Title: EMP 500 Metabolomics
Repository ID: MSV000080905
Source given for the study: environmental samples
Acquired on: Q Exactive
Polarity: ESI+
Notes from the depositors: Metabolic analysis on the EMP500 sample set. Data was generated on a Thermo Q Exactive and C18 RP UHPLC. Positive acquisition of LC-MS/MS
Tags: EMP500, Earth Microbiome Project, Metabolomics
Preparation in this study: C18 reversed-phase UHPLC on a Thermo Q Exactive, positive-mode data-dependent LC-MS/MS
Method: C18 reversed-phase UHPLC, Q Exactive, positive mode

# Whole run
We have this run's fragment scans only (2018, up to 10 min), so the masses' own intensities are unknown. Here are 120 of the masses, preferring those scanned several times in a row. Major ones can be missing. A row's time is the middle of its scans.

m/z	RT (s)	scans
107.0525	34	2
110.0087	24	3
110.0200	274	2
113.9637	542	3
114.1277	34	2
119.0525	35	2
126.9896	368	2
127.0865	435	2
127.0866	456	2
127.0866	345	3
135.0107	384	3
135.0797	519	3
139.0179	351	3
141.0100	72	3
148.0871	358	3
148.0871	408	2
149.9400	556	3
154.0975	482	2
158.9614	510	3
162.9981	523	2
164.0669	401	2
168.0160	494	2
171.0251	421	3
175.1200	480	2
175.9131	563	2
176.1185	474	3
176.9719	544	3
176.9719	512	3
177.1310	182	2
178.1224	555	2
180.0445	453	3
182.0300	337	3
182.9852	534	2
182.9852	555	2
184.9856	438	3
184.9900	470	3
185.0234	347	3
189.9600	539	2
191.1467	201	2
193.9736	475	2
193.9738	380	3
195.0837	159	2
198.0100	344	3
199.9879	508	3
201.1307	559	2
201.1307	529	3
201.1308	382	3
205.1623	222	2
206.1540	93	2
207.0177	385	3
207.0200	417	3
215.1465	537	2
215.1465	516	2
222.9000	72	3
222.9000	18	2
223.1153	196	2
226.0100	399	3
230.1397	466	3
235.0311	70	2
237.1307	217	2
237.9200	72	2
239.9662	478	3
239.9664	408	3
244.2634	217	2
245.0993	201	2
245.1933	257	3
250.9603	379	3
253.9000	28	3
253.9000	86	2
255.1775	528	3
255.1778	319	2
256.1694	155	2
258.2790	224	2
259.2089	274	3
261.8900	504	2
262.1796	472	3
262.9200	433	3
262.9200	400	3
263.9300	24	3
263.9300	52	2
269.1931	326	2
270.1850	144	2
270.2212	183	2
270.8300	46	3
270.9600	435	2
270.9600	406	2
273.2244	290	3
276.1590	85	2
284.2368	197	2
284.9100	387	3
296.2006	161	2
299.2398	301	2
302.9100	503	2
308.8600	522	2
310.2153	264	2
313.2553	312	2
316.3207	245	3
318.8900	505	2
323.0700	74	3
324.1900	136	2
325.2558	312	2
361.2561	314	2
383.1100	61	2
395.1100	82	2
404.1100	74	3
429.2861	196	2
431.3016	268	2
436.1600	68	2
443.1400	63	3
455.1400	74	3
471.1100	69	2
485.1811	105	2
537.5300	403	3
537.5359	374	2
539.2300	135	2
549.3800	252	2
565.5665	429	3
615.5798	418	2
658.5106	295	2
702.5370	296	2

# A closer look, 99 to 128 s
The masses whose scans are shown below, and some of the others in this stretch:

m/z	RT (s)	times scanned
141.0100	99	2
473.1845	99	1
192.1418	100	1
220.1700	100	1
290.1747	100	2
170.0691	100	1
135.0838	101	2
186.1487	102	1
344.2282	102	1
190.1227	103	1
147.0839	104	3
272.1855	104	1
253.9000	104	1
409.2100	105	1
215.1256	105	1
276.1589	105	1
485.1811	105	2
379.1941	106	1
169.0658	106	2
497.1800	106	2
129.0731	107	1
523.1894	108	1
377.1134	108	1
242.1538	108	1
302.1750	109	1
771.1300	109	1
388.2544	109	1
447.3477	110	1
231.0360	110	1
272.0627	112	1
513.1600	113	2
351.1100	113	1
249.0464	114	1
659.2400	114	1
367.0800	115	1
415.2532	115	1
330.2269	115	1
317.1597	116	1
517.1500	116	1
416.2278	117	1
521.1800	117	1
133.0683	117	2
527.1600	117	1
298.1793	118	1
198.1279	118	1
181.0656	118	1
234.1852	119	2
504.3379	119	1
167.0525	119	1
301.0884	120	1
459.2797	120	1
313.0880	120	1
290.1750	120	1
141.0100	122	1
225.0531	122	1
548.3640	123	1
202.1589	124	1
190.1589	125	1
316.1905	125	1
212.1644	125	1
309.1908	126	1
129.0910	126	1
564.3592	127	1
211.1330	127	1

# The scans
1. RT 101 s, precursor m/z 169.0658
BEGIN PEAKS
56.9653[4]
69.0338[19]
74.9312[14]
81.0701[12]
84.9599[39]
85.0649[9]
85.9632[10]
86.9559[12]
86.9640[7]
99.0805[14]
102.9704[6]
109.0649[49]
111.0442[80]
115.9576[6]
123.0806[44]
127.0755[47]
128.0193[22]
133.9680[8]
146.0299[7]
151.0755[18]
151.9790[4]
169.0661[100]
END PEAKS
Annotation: Ion formula probably C7H14NaOS+. Another ion of the same compound would help confirm this. Much of the strong signal is not assigned to this ion.

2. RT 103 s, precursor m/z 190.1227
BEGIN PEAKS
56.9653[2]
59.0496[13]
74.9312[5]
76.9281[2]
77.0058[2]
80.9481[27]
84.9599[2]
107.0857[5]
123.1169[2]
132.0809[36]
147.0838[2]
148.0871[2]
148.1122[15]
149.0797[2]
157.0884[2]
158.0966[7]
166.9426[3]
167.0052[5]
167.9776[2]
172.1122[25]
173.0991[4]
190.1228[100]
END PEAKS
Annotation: Neutral losses: H2O to 172.1122, CH4O to 158.0966, C2H2O to 148.1122. C12H16NO+; most likely C12H15NO as [M+H]+. No structure assigned.

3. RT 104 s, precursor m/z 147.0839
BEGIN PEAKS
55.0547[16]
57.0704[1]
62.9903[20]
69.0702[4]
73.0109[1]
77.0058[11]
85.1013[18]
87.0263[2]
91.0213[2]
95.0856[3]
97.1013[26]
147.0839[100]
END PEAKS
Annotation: C7H15OS+; most likely C7H14OS as [M+H]+. No structure assigned.

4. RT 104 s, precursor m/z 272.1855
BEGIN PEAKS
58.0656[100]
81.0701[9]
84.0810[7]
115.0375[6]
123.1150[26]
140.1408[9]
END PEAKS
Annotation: C14H26NO4+; most likely C14H25NO4 as [M+H]+. No structure assigned. A better scan would help confirm this.
Chance of each structure for C14H25NO4 [M+H]+:
  COC(=O)CCC(=O)OC1CC(C)(C)NC(C)(C)C1 0.31
  CC1(C)CC(OC(=O)CCCC(=O)O)CC(C)(C)N1 0.06
  COC(=O)C(C)C(=O)OC1CC(C)(C)NC(C)(C)C1 (in silico) 0.04
  COC(=O)CC(=O)OC1CC(C)(C)N(C)C(C)(C)C1 0.04
  CC(CC(=O)OC1CC(C)(C)NC(C)(C)C1)C(=O)O 0.03
  not listed 0.52

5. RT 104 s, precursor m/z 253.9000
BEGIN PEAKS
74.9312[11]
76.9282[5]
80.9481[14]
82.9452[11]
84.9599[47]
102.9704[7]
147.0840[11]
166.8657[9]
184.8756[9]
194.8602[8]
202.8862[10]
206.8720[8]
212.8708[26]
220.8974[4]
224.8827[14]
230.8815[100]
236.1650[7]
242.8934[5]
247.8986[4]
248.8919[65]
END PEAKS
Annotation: Likely inorganic or metal-containing ion.

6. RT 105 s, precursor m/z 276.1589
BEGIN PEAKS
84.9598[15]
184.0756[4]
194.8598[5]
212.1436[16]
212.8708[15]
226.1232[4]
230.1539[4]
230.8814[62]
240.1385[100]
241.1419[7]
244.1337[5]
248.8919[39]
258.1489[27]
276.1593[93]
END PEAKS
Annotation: Neutral losses: H2O to 258.1489, 2 H2O to 240.1385, CH2O2 + H2O to 212.1436. Ion formula probably C16H22NO3+.
Chance of each structure for C16H21NO3 [M+H]+:
  Annotine, CC12CC34C5CCCN3CC=CC4(O)C1CC5OC2=O 0.10
  not listed 0.90

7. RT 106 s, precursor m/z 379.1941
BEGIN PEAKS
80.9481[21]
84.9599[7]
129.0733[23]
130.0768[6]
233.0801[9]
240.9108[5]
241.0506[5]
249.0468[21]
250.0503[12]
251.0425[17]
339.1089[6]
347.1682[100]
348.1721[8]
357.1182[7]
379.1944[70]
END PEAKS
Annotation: Neutral losses: CH4O to 347.1682. C15H32NaO9+; most likely C15H32O9 as [M+Na]+. No structure assigned. Another ion of the same compound would help confirm this.

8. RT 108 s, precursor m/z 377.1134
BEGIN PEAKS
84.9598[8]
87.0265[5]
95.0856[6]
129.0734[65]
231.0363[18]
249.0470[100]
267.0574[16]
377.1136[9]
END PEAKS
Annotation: Fragments with one fitting formula: 95.0856 C7H11+. Candidate ion formulas, none certain: C19H19F2N2O2S+, score 0.24. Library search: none.

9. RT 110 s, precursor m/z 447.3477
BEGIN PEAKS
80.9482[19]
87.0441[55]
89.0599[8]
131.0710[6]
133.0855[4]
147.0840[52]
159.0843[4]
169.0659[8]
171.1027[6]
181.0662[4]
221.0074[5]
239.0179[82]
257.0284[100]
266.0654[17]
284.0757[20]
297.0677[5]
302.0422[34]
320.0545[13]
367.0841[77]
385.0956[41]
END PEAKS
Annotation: Ion formula probably C28H47O4+. A better scan would help confirm this. Much of the strong signal is not assigned to this ion.

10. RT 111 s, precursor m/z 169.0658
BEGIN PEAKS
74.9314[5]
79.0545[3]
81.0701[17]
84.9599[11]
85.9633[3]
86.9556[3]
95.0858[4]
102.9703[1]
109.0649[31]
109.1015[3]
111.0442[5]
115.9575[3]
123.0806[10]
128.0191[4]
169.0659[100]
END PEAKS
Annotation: Composition C7H14NaOS+; not identified further. Another ion of the same compound would help confirm this.

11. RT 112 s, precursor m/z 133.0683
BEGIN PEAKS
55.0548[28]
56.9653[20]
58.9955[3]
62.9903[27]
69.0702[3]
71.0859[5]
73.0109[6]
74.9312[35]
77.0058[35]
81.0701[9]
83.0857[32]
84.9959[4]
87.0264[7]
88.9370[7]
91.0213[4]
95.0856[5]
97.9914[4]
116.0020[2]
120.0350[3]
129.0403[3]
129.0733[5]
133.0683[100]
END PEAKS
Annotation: Neutral losses: C3H6 to 91.0213, C2H6O to 87.0264, C4H8 to 77.0058. Ion formula probably C6H13OS+.
Chance of each structure for C6H12OS [M+H]+:
  1-sulfinylhexane, CCCCCC=S=O 0.16
  3-methyl-1-sulfinylpentane, CCC(C)CC=S=O 0.04
  not listed 0.80

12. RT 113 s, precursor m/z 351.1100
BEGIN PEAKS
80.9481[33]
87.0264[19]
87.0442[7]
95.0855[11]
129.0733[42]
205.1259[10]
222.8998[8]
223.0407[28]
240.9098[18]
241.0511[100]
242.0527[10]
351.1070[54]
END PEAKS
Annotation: Fragments with one fitting formula: 95.0855 C7H11+, 87.0442 C4H7O2+. No confident formula. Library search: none.

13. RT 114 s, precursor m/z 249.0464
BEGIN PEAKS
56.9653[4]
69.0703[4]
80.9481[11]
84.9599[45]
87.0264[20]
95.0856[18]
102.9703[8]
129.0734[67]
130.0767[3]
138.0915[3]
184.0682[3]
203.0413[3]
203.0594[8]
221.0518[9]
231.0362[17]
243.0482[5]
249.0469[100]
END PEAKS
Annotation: Neutral losses: H2O to 231.0362, CO to 221.0518. No confident formula. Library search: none.

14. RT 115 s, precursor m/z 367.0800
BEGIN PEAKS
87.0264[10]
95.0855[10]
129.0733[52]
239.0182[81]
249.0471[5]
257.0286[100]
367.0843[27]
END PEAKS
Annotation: Fragments with one fitting formula: 95.0855 C7H11+. Candidate ion formulas, none certain: C12H19N2O9S+, score 0.10. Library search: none.

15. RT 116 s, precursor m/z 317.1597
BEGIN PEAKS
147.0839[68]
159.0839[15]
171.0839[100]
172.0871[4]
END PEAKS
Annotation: Ion formula probably C15H25O7+. Another ion of the same compound would help confirm this. Much of the strong signal is not assigned to this ion.

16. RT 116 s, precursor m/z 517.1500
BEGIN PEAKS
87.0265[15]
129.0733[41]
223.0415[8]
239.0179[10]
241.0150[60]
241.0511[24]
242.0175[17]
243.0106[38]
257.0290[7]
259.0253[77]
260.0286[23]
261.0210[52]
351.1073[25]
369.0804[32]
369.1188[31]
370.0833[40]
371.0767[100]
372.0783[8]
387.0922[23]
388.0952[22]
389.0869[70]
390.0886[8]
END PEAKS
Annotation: No confident formula. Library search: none.

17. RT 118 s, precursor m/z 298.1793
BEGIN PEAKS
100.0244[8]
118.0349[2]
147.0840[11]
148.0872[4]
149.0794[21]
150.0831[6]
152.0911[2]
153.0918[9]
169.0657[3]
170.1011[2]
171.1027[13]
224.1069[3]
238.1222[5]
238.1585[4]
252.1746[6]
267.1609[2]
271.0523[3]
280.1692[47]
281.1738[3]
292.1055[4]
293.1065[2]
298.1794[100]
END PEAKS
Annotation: Neutral losses: H2O to 280.1692, CH2O2 to 252.1746. C19H24NO2+; most likely C19H23NO2 as [M+H]+. No structure assigned. A better scan would help confirm this.

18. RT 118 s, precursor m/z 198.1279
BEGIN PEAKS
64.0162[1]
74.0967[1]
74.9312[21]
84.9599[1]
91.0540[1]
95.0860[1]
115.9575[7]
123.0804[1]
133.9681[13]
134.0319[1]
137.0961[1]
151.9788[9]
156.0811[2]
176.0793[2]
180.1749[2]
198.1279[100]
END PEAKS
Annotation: Ion formula probably C14H16N+. A better scan would help confirm this.

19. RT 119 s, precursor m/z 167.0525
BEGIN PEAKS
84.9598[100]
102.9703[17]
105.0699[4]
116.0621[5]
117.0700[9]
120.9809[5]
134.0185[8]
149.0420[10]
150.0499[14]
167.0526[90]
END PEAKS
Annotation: Neutral losses: H2O to 149.0420. Composition C9H11OS+; not identified further. A better scan would help confirm this. Much of the strong signal is not assigned to this ion.

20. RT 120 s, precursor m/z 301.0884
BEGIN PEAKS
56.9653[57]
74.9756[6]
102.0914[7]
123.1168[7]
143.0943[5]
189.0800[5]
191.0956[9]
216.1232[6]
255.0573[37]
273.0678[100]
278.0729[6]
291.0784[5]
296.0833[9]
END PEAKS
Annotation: No confident formula. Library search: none.

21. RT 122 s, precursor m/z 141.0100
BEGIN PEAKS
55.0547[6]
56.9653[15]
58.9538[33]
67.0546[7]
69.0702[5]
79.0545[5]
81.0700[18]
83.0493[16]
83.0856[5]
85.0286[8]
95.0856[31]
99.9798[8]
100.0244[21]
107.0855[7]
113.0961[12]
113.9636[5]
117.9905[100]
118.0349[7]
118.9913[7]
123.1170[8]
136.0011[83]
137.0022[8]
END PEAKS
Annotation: No confident formula. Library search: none.

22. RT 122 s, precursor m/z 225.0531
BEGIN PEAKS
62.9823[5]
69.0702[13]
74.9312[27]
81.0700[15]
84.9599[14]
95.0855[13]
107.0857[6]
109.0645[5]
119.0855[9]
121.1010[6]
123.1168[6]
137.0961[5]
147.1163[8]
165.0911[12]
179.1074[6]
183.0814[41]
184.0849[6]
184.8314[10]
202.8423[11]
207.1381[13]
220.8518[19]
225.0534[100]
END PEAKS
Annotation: Fragments with one fitting formula: 81.0700 C6H9+, 69.0702 C5H9+. No confident formula. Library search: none.

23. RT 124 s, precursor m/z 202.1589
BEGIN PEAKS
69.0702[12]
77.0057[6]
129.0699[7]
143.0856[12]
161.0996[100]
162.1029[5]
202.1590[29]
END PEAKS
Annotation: Neutral losses: C3H9N to 143.0856. Composition C14H20N+; not identified further. A better scan would help confirm this. Much of the strong signal is not assigned to this ion.

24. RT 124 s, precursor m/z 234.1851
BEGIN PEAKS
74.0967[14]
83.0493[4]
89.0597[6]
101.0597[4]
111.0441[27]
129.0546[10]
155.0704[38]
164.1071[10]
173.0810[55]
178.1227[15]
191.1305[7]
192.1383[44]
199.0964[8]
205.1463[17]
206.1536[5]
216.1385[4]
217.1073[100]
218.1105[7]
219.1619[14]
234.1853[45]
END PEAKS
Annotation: Neutral losses: C3H6 to 192.1383, C4H8 to 178.1227. C15H24NO+; most likely C15H23NO as [M+H]+. No structure assigned. Much of the strong signal is not assigned to this ion.

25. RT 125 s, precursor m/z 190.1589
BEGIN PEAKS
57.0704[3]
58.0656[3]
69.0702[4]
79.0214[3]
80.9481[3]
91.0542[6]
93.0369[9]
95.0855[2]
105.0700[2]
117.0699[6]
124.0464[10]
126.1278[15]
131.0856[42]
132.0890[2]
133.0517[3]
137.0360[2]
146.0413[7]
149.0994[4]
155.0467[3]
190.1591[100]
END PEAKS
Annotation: Neutral losses: C3H9N to 131.0856. C13H20N+; most likely C13H19N as [M+H]+. No structure assigned.

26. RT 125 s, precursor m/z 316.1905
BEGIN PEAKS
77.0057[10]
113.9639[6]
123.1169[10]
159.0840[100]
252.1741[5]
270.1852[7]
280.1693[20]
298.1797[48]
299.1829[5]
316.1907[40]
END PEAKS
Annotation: Neutral losses: H2O to 298.1797, 2 H2O to 280.1693. C19H26NO3+; most likely C19H25NO3 as [M+H]+. No structure assigned.

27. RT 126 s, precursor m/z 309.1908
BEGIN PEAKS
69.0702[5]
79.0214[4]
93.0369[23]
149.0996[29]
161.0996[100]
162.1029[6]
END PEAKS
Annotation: Composition C14H29O7+; not identified further. Another ion of the same compound would help confirm this. Much of the strong signal is not assigned to this ion.

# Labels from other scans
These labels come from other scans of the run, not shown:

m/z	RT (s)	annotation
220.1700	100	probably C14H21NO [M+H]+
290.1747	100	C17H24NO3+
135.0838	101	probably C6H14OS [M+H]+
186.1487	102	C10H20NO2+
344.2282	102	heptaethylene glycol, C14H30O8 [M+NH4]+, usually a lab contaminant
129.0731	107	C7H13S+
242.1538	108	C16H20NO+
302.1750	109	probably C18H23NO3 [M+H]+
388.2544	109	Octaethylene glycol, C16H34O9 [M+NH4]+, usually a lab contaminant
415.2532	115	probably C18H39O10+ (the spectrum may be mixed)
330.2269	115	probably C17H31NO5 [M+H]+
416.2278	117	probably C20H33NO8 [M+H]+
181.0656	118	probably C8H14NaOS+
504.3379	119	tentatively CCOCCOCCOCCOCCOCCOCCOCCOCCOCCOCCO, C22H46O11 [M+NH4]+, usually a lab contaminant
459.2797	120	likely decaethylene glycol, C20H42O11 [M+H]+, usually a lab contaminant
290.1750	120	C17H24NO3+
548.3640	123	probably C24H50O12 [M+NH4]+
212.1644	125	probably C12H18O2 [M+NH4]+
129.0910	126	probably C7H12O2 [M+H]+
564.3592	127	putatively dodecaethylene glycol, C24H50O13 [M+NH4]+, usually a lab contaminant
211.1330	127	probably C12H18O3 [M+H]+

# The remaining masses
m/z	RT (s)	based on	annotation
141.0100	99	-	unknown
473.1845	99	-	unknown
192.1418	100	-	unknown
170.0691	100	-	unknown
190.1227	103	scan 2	probably C12H15NO [M+H]+
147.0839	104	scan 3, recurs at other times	probably C7H14OS [M+H]+ (perhaps background, or a peak's tail)
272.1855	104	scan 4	probably C14H25NO4 [M+H]+
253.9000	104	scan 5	probably an inorganic or metal-containing ion
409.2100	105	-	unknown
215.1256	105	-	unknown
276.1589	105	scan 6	tentatively C16H22NO3+
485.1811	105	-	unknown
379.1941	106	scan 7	probably C15H32O9 [M+Na]+
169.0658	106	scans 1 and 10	tentatively C7H14NaOS+ (the spectrum may be mixed)
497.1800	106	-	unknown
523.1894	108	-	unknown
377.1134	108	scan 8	unknown
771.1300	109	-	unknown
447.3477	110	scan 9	tentatively C28H47O4+ (the spectrum may be mixed)
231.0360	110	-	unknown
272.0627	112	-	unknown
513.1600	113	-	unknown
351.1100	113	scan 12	unknown
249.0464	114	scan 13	unknown
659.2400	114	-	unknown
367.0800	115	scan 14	unknown
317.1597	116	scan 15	tentatively C15H25O7+ (the spectrum may be mixed)
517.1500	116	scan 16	unknown
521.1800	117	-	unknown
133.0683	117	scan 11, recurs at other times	tentatively C6H13OS+ (perhaps background, or a peak's tail)
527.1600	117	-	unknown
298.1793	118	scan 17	probably C19H23NO2 [M+H]+
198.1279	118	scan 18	tentatively C14H16N+
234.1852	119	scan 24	probably C15H23NO [M+H]+ (the spectrum may be mixed)
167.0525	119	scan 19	probably C9H11OS+ (the spectrum may be mixed)
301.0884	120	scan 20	unknown
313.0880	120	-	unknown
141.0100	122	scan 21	unknown
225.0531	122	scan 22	unknown
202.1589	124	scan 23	probably C14H20N+ (the spectrum may be mixed)
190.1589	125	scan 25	probably C13H19N [M+H]+
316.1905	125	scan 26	probably C19H25NO3 [M+H]+
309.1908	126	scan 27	probably C14H29O7+ (the spectrum may be mixed)